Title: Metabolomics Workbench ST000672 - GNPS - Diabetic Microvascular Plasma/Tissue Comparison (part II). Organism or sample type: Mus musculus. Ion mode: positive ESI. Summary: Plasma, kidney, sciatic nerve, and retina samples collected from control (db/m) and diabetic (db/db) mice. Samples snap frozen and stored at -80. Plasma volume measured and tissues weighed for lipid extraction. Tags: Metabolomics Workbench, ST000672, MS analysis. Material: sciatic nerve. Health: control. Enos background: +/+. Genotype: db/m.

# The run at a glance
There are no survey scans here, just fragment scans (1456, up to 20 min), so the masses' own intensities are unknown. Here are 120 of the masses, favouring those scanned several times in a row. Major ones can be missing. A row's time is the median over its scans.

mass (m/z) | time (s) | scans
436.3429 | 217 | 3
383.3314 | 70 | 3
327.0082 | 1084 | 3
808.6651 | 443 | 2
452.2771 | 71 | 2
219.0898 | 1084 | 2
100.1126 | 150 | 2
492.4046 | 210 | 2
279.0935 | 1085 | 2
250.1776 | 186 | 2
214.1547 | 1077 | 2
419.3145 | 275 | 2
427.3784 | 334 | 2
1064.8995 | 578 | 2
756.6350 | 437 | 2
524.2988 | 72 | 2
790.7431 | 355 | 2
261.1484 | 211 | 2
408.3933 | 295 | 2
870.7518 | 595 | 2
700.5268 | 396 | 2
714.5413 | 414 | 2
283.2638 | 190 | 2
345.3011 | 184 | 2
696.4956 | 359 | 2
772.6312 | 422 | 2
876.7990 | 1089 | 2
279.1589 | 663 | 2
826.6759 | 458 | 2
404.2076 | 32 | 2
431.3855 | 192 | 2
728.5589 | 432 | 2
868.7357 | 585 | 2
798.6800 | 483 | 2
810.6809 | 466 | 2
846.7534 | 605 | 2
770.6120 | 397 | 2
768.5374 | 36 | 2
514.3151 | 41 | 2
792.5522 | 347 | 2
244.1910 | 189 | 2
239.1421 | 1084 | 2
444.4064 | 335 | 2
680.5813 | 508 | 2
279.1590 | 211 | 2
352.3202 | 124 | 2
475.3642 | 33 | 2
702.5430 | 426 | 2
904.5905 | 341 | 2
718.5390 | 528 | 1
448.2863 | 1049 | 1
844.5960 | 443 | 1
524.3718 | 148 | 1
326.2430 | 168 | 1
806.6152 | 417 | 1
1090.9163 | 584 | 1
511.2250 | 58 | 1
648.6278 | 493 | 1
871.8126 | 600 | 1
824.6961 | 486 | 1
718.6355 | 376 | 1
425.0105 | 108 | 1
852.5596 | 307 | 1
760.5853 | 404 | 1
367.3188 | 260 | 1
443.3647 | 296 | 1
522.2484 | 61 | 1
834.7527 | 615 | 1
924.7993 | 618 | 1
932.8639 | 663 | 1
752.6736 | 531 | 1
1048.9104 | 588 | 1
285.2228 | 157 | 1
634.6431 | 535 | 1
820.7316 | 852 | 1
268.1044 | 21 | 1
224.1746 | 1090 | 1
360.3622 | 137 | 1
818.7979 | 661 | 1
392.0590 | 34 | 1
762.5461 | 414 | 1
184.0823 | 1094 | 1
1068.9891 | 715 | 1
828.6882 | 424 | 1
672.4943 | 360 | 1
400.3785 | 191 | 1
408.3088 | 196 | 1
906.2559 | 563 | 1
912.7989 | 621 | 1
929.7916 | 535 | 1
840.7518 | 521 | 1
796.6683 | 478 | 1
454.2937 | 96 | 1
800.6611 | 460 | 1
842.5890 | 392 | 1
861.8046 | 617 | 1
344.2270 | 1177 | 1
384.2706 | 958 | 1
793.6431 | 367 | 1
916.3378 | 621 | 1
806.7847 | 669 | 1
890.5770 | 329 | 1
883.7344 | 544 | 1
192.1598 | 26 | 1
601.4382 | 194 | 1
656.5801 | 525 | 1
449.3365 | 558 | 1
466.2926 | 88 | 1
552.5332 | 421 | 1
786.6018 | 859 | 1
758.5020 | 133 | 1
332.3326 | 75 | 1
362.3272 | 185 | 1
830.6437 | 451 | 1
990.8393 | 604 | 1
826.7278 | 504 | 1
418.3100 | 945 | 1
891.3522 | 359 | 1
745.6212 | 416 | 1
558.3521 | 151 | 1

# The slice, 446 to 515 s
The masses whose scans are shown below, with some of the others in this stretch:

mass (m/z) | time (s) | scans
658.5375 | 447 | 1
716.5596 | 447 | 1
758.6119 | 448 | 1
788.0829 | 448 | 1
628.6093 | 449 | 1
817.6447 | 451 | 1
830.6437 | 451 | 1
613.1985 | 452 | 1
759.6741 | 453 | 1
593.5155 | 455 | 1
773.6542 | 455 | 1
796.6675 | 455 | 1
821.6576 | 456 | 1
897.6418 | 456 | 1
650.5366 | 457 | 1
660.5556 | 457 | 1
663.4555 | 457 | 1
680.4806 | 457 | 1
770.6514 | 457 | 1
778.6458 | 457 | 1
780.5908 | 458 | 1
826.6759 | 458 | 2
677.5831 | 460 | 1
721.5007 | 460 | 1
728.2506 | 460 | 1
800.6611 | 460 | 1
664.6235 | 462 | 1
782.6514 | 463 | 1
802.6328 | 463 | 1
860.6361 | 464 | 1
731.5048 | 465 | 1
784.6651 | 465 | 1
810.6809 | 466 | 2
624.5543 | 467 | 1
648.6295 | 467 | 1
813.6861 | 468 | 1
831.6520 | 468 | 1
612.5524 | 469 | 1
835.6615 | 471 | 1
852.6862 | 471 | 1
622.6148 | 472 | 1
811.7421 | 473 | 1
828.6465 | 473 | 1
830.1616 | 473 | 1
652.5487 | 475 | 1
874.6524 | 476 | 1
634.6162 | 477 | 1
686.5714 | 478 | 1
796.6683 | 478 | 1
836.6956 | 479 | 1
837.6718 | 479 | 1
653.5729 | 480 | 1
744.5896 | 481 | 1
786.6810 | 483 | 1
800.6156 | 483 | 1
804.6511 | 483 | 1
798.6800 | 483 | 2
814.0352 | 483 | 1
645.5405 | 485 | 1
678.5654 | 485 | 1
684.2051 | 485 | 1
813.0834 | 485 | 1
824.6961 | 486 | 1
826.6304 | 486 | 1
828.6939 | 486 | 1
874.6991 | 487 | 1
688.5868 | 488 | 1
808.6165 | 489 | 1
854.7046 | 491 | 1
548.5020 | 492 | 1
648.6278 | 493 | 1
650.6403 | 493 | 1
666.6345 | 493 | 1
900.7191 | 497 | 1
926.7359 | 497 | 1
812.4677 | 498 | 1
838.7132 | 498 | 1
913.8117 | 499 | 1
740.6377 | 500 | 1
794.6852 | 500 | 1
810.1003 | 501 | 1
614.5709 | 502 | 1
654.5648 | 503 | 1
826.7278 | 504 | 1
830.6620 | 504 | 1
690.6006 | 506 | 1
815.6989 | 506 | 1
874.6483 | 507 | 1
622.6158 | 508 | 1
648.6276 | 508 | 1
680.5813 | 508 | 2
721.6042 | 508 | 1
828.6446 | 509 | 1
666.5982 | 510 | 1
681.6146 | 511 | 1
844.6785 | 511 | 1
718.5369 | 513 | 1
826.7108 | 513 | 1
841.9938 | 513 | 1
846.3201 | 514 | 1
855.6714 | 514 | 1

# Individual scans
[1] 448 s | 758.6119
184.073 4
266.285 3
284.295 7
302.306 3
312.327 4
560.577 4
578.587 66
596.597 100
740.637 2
Tentative formulas, best first: C43H84NO9+ 0.66. The first would be C43H83NO9 as [M+H]+. Under C43H84NO9+: fragment formulas: 596.597 C38H78NO3+, 578.587 C38H76NO2+, 312.327 C20H42NO+, 284.295 C18H38NO+.

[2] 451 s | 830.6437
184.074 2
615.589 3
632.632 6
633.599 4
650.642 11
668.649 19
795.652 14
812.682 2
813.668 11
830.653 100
Likely the lipid HexCer 42:3;O2 (C48H89NO8, [M+Na]+). This ion alone may not settle the call.
Fragment ions:
- 650.642 C42H84NO3+
- 830.653 precursor

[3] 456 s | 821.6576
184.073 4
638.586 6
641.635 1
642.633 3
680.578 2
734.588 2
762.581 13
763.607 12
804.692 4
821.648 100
Likely the lipid SM 41:2;O2 (C46H91N2O6P, [M+Na]+).
Fragment ions:
- 762.581 C43H82NNaO6P+ (loss of C3H9N)
- 763.607 C43H85N2NaO5P+ (loss of C3H6O)
- 821.648 precursor

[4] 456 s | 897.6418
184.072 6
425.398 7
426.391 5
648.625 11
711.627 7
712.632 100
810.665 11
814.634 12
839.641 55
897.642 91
Likely the lipid PS 44:4 (C50H90NO10P, [M+H]+). What was isolated is the M+1 isotope of that ion.

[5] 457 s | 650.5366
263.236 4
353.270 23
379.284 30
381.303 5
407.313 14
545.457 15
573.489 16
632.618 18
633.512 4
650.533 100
Best ion formula, uncertain: C39H72NO6+.
Fragment ions:
- 263.236 C18H31O+
- 353.270 C21H37O4+
- 379.284 C23H39O4+
- 381.303 C23H41O4+
- 545.457 C35H61O4+
- 573.489 C37H65O4+ (loss of C2H7NO2)
- 633.512 C39H69O6+ (loss of NH3)
- 650.533 precursor

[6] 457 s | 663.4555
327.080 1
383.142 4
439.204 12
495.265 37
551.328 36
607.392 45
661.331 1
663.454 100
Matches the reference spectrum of Tris(2,4-di-tert-butylphenyl)phosphate. Formula C42H63O4P, ion [M+H]+, structure CC(C)(C)c1ccc(OP(=O)(Oc2ccc(C(C)(C)C)cc2C(C)(C)C)Oc2ccc(C(C)(C)C)cc2C(C)(C)C)c(C(C)(C)C)c1.
Fragment ions:
- 383.142 C22H24O4P+
- 439.204 C26H32O4P+
- 495.265 C30H40O4P+
- 551.328 C34H48O4P+
- 607.392 C38H56O4P+ (loss of C4H8)
- 663.454 precursor

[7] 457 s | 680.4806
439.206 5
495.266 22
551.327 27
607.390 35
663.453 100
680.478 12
Elutes with scan 6, and the two masses fit one molecule, C42H63O4P, as [M+H]+ there and [M+NH4]+ here. [M+NH4]+ of C42H63O4P; probably Tris(2,4-di-tert-butylphenyl)phosphate, CC(C)(C)c1ccc(OP(=O)(Oc2ccc(C(C)(C)C)cc2C(C)(C)C)Oc2ccc(C(C)(C)C)cc2C(C)(C)C)c(C(C)(C)C)c1 or a near isomer. Class: Organic phosphoric acids and derivatives.
Fragment ions:
- 439.206 C26H32O4P+
- 495.266 C30H40O4P+
- 551.327 C34H48O4P+
- 607.390 C38H56O4P+ (loss of C4H11N)
- 663.453 C42H64O4P+ (loss of NH3)
- 680.478 precursor
Ranked candidates for C42H63O4P [M+NH4]+:
- 36% Tris(2,4-di-tert-butylphenyl)phosphate, CC(C)(C)c1ccc(OP(=O)(Oc2ccc(C(C)(C)C)cc2C(C)(C)C)Oc2ccc(C(C)(C)C)cc2C(C)(C)C)c(C(C)(C)C)c1
- 4% tris(3,5-ditert-butylphenyl) phosphate, CC(C)(C)c1cc(OP(=O)(Oc2cc(C(C)(C)C)cc(C(C)(C)C)c2)Oc2cc(C(C)(C)C)cc(C(C)(C)C)c2)cc(C(C)(C)C)c1
- 60% none of these

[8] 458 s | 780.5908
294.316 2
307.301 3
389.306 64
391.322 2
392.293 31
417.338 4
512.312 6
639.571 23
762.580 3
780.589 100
Tentatively the lipid PE O-40:5 (C45H82NO7P, [M+H]+).
Fragment ions:
- 307.301 C21H39O+
- 389.306 C25H41O3+
- 417.338 C27H45O3+
- 512.312 C27H47NO6P+
- 639.571 C43H75O3+
- 762.580 C45H81NO6P+ (loss of H2O)
- 780.589 precursor

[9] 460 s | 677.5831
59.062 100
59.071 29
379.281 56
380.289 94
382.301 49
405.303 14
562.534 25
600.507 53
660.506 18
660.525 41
Best ion formula, uncertain: C41H77N2O5+. This ion alone may not settle the call.

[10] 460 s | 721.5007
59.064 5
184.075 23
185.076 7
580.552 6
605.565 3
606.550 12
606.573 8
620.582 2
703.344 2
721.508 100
Best ion formula, uncertain: C44H70N2O4P+. This ion alone may not settle the call.
Fragment ions:
- 606.550 C41H70N2O+•
- 721.508 precursor

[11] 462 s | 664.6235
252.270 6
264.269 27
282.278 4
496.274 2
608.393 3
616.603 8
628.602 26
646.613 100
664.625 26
Tentatively the lipid Cer 42:2;O3 (C42H81NO4, [M+H]+).
Fragment ions:
- 252.270 C17H34N+
- 264.269 C18H34N+
- 616.603 C41H78NO2+ (loss of CH4O2)
- 628.602 C42H78NO2+ (loss of 2 H2O)
- 646.613 C42H80NO3+ (loss of H2O)
- 664.625 precursor

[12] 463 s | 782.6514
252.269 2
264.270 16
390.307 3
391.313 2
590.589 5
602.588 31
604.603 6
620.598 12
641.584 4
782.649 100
[M+H]+ of HexCer 18:1;O2/22:1, C46H87NO8 (rule-based lipid annotation).
Fragment ions:
- 252.269 C17H34N+
- 264.270 C18H34N+
- 590.589 C39H76NO2+
- 602.588 C40H76NO2+
- 604.603 C40H78NO2+
- 620.598 C40H78NO3+
- 641.584 C43H77O3+
- 782.649 precursor

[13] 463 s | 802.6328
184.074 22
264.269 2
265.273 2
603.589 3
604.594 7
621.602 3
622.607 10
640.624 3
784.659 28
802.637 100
Lipid: PC 37:1 (C45H88NO8P, [M+H]+).
Fragment ions:
- 184.074 C5H15NO4P+
- 264.269 C18H34N+
- 621.602 C44H77O+
- 640.624 C40H82NO4+
- 802.637 precursor

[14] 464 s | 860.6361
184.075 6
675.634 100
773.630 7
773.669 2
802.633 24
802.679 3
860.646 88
Level 3: PS 41:1 | C47H90NO10P | [M+H]+.
Fragment ions:
- 675.634 C44H83O4+
- 802.633 C45H89NO8P+ (loss of C2H2O2)
- 860.646 precursor

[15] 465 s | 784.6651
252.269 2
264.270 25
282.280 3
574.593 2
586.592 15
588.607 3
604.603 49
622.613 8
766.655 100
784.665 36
The ion is C46H90NO8+.
Fragment ions:
- 264.270 C18H34N+
- 586.592 C40H76NO+
- 604.603 C40H78NO2+
- 622.613 C40H80NO3+
- 766.655 C46H88NO7+ (loss of H2O)
- 784.665 precursor

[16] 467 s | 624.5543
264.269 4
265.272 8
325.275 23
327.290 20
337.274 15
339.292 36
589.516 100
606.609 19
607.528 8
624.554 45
Level 3: DG 35:2 | C38H70O5 | [M+NH4]+.
Fragment ions:
- 264.269 C18H34N+
- 325.275 C20H37O3+
- 327.290 C20H39O3+
- 337.274 C21H37O3+
- 339.292 C21H39O3+
- 589.516 C38H69O4+ (loss of H2O + NH3)
- 607.528 C38H71O5+ (loss of NH3)
- 624.554 precursor

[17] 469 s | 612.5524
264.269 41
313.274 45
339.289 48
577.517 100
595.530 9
The ion is C37H74NO5+. Class: Glycerolipids.
Fragment ions:
- 264.269 C18H34N+
- 313.274 C19H37O3+
- 339.289 C21H39O3+
- 577.517 C37H69O4+ (loss of H2O + NH3)
- 595.530 C37H71O5+ (loss of NH3)

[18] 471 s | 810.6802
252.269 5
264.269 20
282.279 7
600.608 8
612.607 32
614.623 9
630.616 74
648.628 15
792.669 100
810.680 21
The ion is C48H92NO8+. Class: Sphingolipids.
Fragment ions:
- 252.269 C17H34N+
- 264.269 C18H34N+
- 282.279 C18H36NO+
- 600.608 C41H78NO+
- 614.623 C42H80NO+
- 630.616 C42H80NO2+
- 648.628 C42H82NO3+
- 792.669 C48H90NO7+ (loss of H2O)
- 810.680 precursor

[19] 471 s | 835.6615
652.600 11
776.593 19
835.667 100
C47H93N2NaO6P+; most likely C47H93N2O6P as [M+Na]+. No structure assigned.
Fragment ions:
- 776.593 C44H84NNaO6P+ (loss of C3H9N)
- 835.667 precursor

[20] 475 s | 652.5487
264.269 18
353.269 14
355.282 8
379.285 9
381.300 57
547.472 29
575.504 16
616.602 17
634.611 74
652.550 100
Best ion formula, uncertain: C39H74NO6+. Class: Glycerolipids.
Fragment ions:
- 264.269 C18H34N+
- 353.269 C21H37O4+
- 379.285 C23H39O4+
- 381.300 C23H41O4+
- 547.472 C35H63O4+
- 575.504 C37H67O4+ (loss of C2H7NO2)
- 652.550 precursor

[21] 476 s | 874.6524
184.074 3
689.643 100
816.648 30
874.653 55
C48H93NO10P+; most likely C48H92NO10P as [M+H]+. No structure assigned. Class: Glycerophospholipids.
Fragment ions:
- 689.643 C45H85O4+
- 816.648 C46H91NO8P+ (loss of C2H2O2)
- 874.653 precursor

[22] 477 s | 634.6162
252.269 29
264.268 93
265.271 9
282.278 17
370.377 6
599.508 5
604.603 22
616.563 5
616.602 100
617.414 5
Level 3: Cer 18:1;O2/23:1 | C41H79NO3 | [M+H]+.
Fragment ions:
- 252.269 C17H34N+
- 264.268 C18H34N+
- 282.278 C18H36NO+
- 604.603 C40H78NO2+ (loss of CH2O)
- 616.602 C41H78NO2+ (loss of H2O)

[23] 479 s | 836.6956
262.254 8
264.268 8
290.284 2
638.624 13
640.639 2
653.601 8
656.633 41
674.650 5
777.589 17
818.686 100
C50H94NO8+; most likely C50H93NO8 as [M+H]+. No structure assigned.
Fragment ions:
- 262.254 C18H32N+
- 264.268 C18H34N+
- 638.624 C44H80NO+
- 674.650 C44H84NO3+
- 818.686 C50H92NO7+ (loss of H2O)

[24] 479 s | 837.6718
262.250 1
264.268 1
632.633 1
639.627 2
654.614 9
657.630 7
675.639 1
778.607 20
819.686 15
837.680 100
Best ion formula, uncertain: C47H93N2NaO6P+. What was isolated is the M+2 isotope of that ion.

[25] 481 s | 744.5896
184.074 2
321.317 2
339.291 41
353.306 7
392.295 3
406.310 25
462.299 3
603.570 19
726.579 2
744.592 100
C42H83NO7P+; most likely C42H82NO7P as [M+H]+. No structure assigned.
Fragment ions:
- 184.074 C5H15NO4P+
- 321.317 C22H41O+
- 339.291 C21H39O3+
- 353.306 C22H41O3+
- 462.299 C23H45NO6P+
- 603.570 C40H75O3+
- 726.579 C42H81NO6P+ (loss of H2O)
- 744.592 precursor

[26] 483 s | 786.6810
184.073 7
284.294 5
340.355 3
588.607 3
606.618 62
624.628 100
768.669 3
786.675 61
[M+H]+ of HexCer 40:0;O2, C46H91NO8; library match, given at the level the spectrum supports. Sum composition; the individual chains are not resolved.
Fragment ions:
- 284.294 C18H38NO+
- 606.618 C40H80NO2+
- 624.628 C40H82NO3+
- 786.675 precursor

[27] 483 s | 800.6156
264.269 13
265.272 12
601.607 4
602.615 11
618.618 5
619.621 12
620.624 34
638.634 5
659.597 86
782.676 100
PE 40:2, C45H86NO8P, [M+H]+; phosphatidylethanolamine by its class-specific fragments.
Fragment ions:
- 264.269 C18H34N+
- 618.618 C41H80NO2+
- 659.597 C43H79O4+

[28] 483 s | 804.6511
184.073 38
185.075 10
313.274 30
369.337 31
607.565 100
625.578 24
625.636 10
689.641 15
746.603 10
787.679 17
Lipid: MGDG 16:0_20:0 (C45H86O10, [M+NH4]+).
Fragment ions:
- 313.274 C19H37O3+
- 369.337 C23H45O3+
- 607.565 C39H75O4+
- 625.578 C39H77O5+

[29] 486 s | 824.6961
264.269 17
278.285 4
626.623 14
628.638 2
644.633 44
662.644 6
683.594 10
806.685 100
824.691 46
[M+H]+ of HexCer 43:2;O2, C49H93NO8.
Fragment ions:
- 264.269 C18H34N+
- 626.623 C43H80NO+
- 644.633 C43H82NO2+
- 662.644 C43H84NO3+
- 806.685 C49H92NO7+ (loss of H2O)
- 824.691 precursor

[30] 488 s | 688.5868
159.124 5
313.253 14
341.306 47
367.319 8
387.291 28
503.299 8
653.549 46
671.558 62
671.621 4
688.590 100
[M+NH4]+ of DG 18:0_22:5, C43H74O5 (rule-based lipid annotation).
Fragment ions:
- 313.253 C22H33O+
- 341.306 C21H41O3+
- 367.319 C23H43O3+
- 387.291 C25H39O3+
- 653.549 C43H73O4+ (loss of H2O + NH3)
- 671.558 C43H75O5+ (loss of NH3)
- 688.590 precursor

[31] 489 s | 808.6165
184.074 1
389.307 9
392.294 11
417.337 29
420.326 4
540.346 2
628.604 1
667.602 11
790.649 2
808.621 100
The ion is C47H87NO7P+. Class: Glycerophospholipids.
Fragment ions:
- 184.074 C5H15NO4P+
- 389.307 C25H41O3+
- 417.337 C27H45O3+
- 540.346 C29H51NO6P+
- 628.604 C42H78NO2+
- 667.602 C45H79O3+
- 808.621 precursor

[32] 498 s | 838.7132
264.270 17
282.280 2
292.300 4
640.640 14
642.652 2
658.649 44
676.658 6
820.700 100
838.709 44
C50H96NO8+; most likely C50H95NO8 as [M+H]+. No structure assigned.
Fragment ions:
- 264.270 C18H34N+
- 640.640 C44H82NO+
- 658.649 C44H84NO2+
- 676.658 C44H86NO3+
- 820.700 C50H94NO7+ (loss of H2O)
- 838.709 precursor

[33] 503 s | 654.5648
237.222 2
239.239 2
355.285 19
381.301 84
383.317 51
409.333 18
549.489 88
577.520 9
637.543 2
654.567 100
C39H76NO6+; most likely C39H72O6 as [M+NH4]+. No structure assigned.
Fragment ions:
- 355.285 C21H39O4+
- 381.301 C23H41O4+
- 383.317 C23H43O4+
- 409.333 C25H45O4+
- 549.489 C35H65O4+
- 577.520 C37H69O4+ (loss of C2H7NO2)
- 654.567 precursor

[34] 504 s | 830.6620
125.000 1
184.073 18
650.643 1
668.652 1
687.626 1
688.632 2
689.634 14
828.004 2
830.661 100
PC 39:1, C47H92NO8P, [M+H]+; phosphatidylcholine by its class-specific fragments.
Fragment ions:
- 184.073 C5H15NO4P+
- 830.661 precursor

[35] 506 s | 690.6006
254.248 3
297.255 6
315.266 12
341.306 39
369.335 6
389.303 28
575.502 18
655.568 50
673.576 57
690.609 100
Lipid: DG 18:0_22:4 (C43H76O5, [M+NH4]+). Double-bond positions are not determined.
Fragment ions:
- 254.248 C16H32NO+
- 341.306 C21H41O3+
- 369.335 C23H45O3+
- 575.502 C37H67O4+
- 655.568 C43H75O4+ (loss of H2O + NH3)
- 673.576 C43H77O5+ (loss of NH3)
- 690.609 precursor

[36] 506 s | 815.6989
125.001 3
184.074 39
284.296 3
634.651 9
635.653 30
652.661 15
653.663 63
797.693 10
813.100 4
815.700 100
[M+H]+ of SM 42:1;O2, C47H95N2O6P (rule-based lipid annotation).
Fragment ions:
- 125.001 C2H6O4P+
- 184.074 C5H15NO4P+
- 284.296 C18H38NO+
- 634.651 C42H84NO2+
- 635.653 C46H83+
- 652.661 C42H86NO3+
- 653.663 C46H85O+
- 797.693 C47H94N2O5P+ (loss of H2O)
- 815.700 precursor

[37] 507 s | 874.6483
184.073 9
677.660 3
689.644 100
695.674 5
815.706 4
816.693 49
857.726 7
Lipid: PS 42:1 (C48H92NO10P, [M+H]+).
Fragment ions:
- 689.644 C45H85O4+

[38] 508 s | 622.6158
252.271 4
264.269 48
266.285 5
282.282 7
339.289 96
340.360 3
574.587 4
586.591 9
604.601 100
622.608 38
Fragments are those of a ceramide. Mass fits Cer 18:1;O2/22:0, C40H79NO3, as [M+H]+.
Fragment ions:
- 264.269 C18H34N+
- 266.285 C18H36N+
- 282.282 C18H36NO+
- 339.289 C21H39O3+
- 586.591 C40H76NO+ (loss of 2 H2O)
- 604.601 C40H78NO2+ (loss of H2O)
- 622.608 precursor

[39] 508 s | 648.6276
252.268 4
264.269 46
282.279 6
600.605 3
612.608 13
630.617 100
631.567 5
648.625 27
Cer 18:1;O2/24:1, C42H81NO3, [M+H]+; ceramide by its class-specific fragments. Double-bond positions are not determined.
Fragment ions:
- 264.269 C18H34N+
- 282.279 C18H36NO+
- 612.608 C42H78NO+ (loss of 2 H2O)
- 630.617 C42H80NO2+ (loss of H2O)
- 648.625 precursor

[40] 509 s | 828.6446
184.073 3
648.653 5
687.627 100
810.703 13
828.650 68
PE 42:2, C47H90NO8P, [M+H]+; phosphatidylethanolamine by its class-specific fragments. Only the total of carbons and double bonds is known.
Fragment ions:
- 687.627 C45H83O4+
- 828.650 precursor

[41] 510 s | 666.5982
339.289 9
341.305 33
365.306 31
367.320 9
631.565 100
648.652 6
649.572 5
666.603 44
C41H80NO5+; most likely C41H76O5 as [M+NH4]+. No structure assigned.
Fragment ions:
- 339.289 C21H39O3+
- 341.305 C21H41O3+
- 365.306 C23H41O3+
- 367.320 C23H43O3+
- 631.565 C41H75O4+ (loss of H2O + NH3)
- 666.603 precursor

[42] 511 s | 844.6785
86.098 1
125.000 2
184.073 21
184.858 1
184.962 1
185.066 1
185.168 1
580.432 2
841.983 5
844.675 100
[M+H]+ of PC 40:1, C48H94NO8P (rule-based lipid annotation).
Fragment ions:
- 125.000 C2H6O4P+
- 184.073 C5H15NO4P+
- 580.432 C30H63NO7P+
- 844.675 precursor

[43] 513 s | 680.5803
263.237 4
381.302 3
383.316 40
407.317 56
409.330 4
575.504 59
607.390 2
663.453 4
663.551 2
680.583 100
C41H78NO6+; most likely C41H74O6 as [M+NH4]+. No structure assigned.
Fragment ions:
- 263.237 C18H31O+
- 381.302 C23H41O4+
- 383.316 C23H43O4+
- 407.317 C25H43O4+
- 409.330 C25H45O4+
- 575.504 C37H67O4+
- 680.583 precursor

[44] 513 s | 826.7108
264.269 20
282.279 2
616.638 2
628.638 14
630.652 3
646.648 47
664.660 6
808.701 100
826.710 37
C49H96NO8+; most likely C49H95NO8 as [M+H]+. No structure assigned. Class: Sphingolipids.
Fragment ions:
- 264.269 C18H34N+
- 628.638 C43H82NO+
- 646.648 C43H84NO2+
- 664.660 C43H86NO3+
- 808.701 C49H94NO7+ (loss of H2O)
- 826.710 precursor

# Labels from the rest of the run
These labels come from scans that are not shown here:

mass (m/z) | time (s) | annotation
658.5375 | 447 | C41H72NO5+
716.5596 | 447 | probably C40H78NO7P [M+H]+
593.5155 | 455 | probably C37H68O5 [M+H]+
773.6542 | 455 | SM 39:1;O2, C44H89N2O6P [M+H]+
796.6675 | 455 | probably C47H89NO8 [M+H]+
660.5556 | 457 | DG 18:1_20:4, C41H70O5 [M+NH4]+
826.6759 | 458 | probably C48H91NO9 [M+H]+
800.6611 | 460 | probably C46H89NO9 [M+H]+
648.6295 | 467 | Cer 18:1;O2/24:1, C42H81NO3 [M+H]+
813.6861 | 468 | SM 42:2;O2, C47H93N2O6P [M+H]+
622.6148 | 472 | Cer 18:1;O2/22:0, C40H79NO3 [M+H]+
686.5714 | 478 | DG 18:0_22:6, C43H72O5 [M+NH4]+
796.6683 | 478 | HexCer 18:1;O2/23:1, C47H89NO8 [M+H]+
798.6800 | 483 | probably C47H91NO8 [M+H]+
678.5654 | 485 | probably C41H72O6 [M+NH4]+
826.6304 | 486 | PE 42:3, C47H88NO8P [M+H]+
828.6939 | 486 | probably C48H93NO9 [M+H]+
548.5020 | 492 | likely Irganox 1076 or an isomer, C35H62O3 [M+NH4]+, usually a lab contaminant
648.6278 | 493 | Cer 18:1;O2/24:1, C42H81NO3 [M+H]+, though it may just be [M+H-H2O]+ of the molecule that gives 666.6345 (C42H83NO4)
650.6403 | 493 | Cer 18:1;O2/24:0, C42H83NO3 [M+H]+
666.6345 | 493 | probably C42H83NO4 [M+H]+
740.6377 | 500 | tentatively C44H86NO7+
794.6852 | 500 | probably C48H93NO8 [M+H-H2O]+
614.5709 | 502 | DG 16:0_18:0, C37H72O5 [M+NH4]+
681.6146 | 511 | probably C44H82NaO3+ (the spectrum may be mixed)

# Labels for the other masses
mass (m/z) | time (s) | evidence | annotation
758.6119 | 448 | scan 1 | not assigned
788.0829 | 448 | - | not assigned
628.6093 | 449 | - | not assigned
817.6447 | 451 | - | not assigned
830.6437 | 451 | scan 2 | likely HexCer 42:3;O2, C48H89NO8 [M+Na]+
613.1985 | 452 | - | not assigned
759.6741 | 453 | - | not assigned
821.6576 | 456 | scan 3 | likely SM 41:2;O2, C46H91N2O6P [M+Na]+
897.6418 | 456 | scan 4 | perhaps an isotope peak of C50H91NO10P+
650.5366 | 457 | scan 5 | tentatively C39H72NO6+
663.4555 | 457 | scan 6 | putatively Tris(2,4-di-tert-butylphenyl)phosphate, C42H63O4P [M+H]+, usually a lab contaminant
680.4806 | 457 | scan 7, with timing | probably [M+NH4]+ of the molecule that gives 663.4555 (putatively Tris(2,4-di-tert-butylphenyl)phosphate), usually a lab contaminant
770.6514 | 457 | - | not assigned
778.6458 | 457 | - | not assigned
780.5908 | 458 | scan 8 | tentatively PE O-40:5, C45H82NO7P [M+H]+
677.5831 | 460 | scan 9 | tentatively C41H77N2O5+
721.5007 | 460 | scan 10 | tentatively C44H70N2O4P+
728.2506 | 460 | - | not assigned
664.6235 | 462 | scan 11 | tentatively Cer 42:2;O3, C42H81NO4 [M+H]+
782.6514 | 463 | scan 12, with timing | HexCer 18:1;O2/22:1, C46H87NO8 [M+H]+, though it may just be [M+H-H2O]+ of the molecule that gives 800.6611 (C46H89NO9)
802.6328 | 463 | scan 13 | PC 37:1, C45H88NO8P [M+H]+
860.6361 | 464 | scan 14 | PS 41:1, C47H90NO10P [M+H]+
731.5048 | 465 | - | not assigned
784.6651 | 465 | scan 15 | C46H90NO8+
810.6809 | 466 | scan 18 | C48H92NO8+
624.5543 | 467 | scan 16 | DG 35:2, C38H70O5 [M+NH4]+
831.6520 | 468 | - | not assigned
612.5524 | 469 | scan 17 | C37H74NO5+
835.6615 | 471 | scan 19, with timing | probably [M+Na]+ of the molecule that gives 813.6861 (SM 42:2;O2)
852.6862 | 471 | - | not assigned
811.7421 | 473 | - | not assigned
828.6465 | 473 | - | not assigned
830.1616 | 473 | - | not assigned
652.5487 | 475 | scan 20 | tentatively C39H74NO6+
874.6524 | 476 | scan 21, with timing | probably C48H92NO10P [M+H]+, though it may just be [M+K]+ of the molecule that gives 836.6956 (C50H93NO8)
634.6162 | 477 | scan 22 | Cer 18:1;O2/23:1, C41H79NO3 [M+H]+
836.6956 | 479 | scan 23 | probably C50H93NO8 [M+H]+
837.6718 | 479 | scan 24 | perhaps an isotope peak of C47H93N2NaO6P+
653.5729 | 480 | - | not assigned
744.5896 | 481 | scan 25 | probably C42H82NO7P [M+H]+
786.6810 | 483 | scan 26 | putatively HexCer 40:0;O2, C46H91NO8 [M+H]+
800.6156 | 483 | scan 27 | PE 40:2, C45H86NO8P [M+H]+
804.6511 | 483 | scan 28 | MGDG 16:0_20:0, C45H86O10 [M+NH4]+
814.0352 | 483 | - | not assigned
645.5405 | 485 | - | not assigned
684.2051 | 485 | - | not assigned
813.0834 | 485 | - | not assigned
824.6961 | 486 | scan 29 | HexCer 43:2;O2, C49H93NO8 [M+H]+
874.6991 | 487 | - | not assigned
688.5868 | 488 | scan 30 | DG 18:0_22:5, C43H74O5 [M+NH4]+
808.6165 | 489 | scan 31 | C47H87NO7P+
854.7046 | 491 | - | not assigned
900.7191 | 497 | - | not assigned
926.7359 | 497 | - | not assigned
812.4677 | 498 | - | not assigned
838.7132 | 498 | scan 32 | probably C50H95NO8 [M+H]+
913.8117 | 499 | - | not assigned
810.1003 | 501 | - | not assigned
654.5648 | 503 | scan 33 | probably C39H72O6 [M+NH4]+
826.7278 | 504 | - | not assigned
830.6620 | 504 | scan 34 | PC 39:1, C47H92NO8P [M+H]+
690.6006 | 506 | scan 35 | DG 18:0_22:4, C43H76O5 [M+NH4]+
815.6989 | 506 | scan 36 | SM 42:1;O2, C47H95N2O6P [M+H]+
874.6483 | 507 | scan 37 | PS 42:1, C48H92NO10P [M+H]+
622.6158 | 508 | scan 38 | Cer 18:1;O2/22:0, C40H79NO3 [M+H]+
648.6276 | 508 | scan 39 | Cer 18:1;O2/24:1, C42H81NO3 [M+H]+
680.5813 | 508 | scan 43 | probably C41H74O6 [M+NH4]+
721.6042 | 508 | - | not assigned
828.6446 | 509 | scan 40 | PE 42:2, C47H90NO8P [M+H]+
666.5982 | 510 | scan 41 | probably C41H76O5 [M+NH4]+
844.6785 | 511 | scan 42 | PC 40:1, C48H94NO8P [M+H]+
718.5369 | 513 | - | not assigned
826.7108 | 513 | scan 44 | probably C49H95NO8 [M+H]+
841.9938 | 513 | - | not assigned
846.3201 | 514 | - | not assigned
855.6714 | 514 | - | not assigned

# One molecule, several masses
- At 457 s, 2 masses probably come from one molecule, putatively Tris(2,4-di-tert-butylphenyl)phosphate (C42H63O4P), usually a lab contaminant: 663.4555 [M+H]+ and 680.4806 [M+NH4]+.
- At 468 s, 2 masses probably come from one molecule, SM 42:2;O2 (C47H93N2O6P): 813.6861 [M+H]+ and 835.6615 [M+Na]+.